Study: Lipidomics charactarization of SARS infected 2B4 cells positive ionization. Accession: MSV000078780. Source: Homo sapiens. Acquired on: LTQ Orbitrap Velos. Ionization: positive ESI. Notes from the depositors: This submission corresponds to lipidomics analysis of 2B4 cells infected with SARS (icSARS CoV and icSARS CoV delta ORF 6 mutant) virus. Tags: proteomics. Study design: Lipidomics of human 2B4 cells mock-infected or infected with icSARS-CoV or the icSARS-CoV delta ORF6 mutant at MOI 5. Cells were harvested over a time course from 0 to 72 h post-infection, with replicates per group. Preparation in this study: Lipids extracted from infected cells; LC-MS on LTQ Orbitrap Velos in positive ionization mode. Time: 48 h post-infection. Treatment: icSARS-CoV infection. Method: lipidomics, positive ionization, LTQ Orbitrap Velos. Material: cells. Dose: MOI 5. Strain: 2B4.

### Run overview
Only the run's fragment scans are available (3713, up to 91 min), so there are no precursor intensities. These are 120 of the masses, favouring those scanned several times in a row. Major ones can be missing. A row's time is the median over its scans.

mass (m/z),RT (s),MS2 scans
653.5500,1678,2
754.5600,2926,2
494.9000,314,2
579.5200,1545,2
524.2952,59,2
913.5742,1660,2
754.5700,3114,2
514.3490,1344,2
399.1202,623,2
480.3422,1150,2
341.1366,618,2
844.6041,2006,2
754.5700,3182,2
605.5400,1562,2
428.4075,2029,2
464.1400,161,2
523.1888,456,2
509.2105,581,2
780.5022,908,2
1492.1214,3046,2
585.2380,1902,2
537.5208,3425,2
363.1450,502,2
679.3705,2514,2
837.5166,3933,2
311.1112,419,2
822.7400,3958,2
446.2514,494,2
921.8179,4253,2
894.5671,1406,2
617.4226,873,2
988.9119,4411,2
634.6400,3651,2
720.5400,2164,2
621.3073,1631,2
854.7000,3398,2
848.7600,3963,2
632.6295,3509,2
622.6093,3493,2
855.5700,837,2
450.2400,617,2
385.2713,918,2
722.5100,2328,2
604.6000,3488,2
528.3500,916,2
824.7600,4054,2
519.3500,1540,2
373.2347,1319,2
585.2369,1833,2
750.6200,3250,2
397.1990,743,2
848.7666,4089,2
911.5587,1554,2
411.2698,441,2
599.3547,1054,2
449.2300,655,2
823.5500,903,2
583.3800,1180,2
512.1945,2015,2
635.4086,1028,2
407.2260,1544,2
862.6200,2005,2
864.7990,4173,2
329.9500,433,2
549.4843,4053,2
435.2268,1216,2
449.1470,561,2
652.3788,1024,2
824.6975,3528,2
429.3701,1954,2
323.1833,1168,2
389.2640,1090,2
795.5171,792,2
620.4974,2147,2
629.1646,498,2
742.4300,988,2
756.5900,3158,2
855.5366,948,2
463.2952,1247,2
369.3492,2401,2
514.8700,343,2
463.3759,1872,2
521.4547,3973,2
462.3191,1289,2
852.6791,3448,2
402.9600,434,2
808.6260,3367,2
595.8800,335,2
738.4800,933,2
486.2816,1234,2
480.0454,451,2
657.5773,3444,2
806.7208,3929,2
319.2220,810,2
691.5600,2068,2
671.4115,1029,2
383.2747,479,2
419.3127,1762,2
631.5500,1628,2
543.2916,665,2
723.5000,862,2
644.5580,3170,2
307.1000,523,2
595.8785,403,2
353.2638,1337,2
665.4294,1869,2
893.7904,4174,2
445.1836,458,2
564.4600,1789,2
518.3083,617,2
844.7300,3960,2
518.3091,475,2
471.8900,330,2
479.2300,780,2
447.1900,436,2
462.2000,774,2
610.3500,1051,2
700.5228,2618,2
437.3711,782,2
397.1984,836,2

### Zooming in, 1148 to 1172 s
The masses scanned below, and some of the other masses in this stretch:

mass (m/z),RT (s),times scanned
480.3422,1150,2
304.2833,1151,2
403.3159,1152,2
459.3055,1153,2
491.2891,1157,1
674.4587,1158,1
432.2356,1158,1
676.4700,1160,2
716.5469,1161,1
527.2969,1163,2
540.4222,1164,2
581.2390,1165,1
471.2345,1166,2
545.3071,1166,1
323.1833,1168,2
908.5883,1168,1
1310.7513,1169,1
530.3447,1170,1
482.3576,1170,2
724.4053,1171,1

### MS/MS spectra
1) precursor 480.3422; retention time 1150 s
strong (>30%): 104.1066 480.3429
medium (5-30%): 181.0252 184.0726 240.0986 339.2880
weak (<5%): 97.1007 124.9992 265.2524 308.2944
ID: Likely formula C24H50NO6P ([M+H]+, ion C24H51NO6P+). Likely class: Glycerophospholipids.
Peaks:
  104.1066: C5H14NO+
  124.9992: C2H6O4P+
  181.0252: C5H10O5P+
  184.0726: C5H15NO4P+
  240.0986: C8H19NO5P+
  339.2880: C21H39O3+
  480.3429: C24H51NO6P+ (precursor)

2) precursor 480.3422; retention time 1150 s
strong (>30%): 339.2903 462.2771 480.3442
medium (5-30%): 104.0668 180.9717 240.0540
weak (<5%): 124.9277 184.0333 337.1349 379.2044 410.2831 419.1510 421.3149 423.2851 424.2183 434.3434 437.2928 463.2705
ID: Composition C24H51NO6P+; not identified further. This scan alone may not settle the call.

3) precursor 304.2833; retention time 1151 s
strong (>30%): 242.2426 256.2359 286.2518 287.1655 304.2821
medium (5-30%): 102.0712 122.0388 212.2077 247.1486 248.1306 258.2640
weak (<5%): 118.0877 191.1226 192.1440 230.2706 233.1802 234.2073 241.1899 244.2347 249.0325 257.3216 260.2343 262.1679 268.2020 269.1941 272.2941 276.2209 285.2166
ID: Composition C17H38NO3+; not identified further. This scan alone may not settle the call. Much of the strong signal is not assigned to this ion.

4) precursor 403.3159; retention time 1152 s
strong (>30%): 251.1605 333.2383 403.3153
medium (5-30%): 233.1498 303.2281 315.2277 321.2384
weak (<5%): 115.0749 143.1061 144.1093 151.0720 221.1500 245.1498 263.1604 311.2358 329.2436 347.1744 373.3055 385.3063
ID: Fragments with one fitting formula: 143.1061 C8H15O2+. Tentative formulas, best first: C24H44NaO3+ 0.09.

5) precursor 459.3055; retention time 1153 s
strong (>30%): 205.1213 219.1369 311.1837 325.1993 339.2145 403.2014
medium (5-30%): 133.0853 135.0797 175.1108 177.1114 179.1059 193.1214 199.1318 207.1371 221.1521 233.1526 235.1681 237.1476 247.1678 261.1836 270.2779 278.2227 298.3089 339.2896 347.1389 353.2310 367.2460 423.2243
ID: Fragments with one fitting formula: 135.0797 C9H11O+, 133.0853 C6H13O3+.

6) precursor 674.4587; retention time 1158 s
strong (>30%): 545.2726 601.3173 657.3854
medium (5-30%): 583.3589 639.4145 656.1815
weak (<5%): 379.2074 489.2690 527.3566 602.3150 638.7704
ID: Ion formula probably C39H64NO8+. This scan alone may not settle the call. Much of the strong signal is not assigned to this ion.

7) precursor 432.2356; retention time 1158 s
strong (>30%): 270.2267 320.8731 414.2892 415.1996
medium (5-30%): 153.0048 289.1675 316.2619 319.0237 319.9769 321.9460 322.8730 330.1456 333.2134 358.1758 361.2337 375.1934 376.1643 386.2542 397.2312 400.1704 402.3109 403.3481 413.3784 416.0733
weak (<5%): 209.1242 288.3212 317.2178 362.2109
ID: Ion formula probably C24H34NO6+. This scan alone may not settle the call.

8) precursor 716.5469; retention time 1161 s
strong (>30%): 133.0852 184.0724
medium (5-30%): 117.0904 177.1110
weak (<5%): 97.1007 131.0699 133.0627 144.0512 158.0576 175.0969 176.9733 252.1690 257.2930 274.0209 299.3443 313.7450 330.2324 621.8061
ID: Fragments with one fitting formula: 133.0852 C6H13O3+, 117.0904 C6H13O2+.

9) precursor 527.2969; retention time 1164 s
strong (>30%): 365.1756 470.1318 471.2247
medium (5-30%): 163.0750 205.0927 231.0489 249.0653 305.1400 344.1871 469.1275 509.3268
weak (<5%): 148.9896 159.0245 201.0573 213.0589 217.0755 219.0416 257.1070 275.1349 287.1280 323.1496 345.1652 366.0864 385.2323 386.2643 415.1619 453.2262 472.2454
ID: Ion formula probably C31H43O7+. This scan alone may not settle the call. Much of the strong signal is not assigned to this ion.

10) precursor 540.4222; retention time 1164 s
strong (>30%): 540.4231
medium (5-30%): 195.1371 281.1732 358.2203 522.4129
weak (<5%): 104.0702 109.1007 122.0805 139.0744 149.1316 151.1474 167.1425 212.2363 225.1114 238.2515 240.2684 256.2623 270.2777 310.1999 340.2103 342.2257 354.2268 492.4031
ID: Ion formula probably C31H58NO6+.
Peaks:
  104.0702: C4H10NO2+
  195.1371: C12H19O2+
  212.2363: C14H30N+
  270.2777: C17H36NO+
  281.1732: C16H25O4+
  310.1999: C17H28NO4+
  340.2103: C18H30NO5+
  358.2203: C18H32NO6+
  522.4129: C31H56NO5+ (H2O lost)
  540.4231: C31H58NO6+ (precursor)

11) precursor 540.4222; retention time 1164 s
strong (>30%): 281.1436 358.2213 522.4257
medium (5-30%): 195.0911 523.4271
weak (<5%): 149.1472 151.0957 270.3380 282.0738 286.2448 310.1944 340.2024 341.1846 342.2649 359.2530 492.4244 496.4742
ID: Ion formula probably C31H58NO6+.

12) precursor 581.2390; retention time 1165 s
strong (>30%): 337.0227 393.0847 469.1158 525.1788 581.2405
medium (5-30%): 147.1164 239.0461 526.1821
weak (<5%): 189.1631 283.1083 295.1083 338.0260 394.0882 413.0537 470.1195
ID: Losses from the precursor: C4H8 to 525.1788. Fragments with one fitting formula: 147.1164 C11H15+.

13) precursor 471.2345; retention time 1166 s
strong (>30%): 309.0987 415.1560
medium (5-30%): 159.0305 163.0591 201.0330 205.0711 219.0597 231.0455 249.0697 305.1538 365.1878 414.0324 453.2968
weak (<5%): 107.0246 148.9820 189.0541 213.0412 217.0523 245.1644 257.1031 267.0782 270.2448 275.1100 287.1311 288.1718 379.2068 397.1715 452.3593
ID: Composition C27H35O7+; not identified further. This scan alone may not settle the call.

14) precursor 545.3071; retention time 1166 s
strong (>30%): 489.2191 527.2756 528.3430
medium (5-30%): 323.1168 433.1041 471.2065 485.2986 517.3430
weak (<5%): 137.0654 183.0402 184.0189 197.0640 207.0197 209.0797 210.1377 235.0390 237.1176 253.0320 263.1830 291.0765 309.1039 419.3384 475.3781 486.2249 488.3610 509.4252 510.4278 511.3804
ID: Ion formula probably C31H45O8+. Another ion of the same compound would help confirm this. Much of the strong signal is not assigned to this ion.

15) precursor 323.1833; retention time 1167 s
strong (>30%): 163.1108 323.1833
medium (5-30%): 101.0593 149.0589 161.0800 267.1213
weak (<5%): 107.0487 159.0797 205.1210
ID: Ion formula probably C18H27O5+.
Possible structures for C18H26O5 [M+H]+ (probability):
  CC(C)(C)c1cc(CCC(=O)OCC2(CO)COC2)ccc1O (in silico), p=14%
  other, p=86%
Peaks:
  101.0593: C5H9O2+
  107.0487: C7H7O+
  149.0589: C9H9O2+
  161.0800: C7H13O4+
  163.1108: C11H15O+
  267.1213: C14H19O5+ (C4H8 lost)
  323.1833: C18H27O5+ (precursor)

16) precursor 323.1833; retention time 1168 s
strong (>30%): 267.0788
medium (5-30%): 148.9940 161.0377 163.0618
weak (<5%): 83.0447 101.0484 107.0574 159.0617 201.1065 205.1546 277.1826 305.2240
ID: Ion formula probably C18H27O5+. This scan alone may not settle the call. Much of the strong signal is not assigned to this ion.

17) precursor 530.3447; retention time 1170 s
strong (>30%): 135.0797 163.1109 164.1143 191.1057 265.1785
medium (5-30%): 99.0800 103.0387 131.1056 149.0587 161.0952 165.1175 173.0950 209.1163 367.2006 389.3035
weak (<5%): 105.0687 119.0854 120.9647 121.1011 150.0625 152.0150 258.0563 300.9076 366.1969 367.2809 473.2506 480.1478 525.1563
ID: Fragments with one fitting formula: 163.1109 C11H15O+, 135.0797 C9H11O+, 103.0387 C4H7O3+, 99.0800 C6H11O+.

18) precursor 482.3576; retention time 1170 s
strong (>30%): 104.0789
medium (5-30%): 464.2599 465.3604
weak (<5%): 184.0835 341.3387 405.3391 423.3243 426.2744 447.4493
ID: Composition C24H53NO6P+; not identified further. This scan alone may not settle the call. Much of the strong signal is not assigned to this ion.

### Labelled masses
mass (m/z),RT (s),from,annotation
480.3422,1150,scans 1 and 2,probably C24H50NO6P [M+H]+
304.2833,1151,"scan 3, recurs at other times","probably C17H38NO3+ (the spectrum may be mixed) (perhaps background, or a peak's tail)"
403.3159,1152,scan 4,unassigned
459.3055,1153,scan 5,unassigned
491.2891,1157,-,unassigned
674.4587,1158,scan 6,tentatively C39H64NO8+ (the spectrum may be mixed)
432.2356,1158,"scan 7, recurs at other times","tentatively C24H34NO6+ (perhaps background, or a peak's tail)"
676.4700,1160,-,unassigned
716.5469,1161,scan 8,unassigned
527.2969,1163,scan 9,tentatively C31H43O7+ (the spectrum may be mixed)
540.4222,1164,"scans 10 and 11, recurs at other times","tentatively C31H58NO6+ (perhaps background, or a peak's tail)"
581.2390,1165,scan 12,unassigned
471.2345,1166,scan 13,probably C27H35O7+
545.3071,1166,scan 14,tentatively C31H45O8+ (the spectrum may be mixed)
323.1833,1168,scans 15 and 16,tentatively C18H27O5+
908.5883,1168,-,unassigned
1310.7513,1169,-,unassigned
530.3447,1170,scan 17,unassigned
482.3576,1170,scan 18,probably C24H53NO6P+ (the spectrum may be mixed)
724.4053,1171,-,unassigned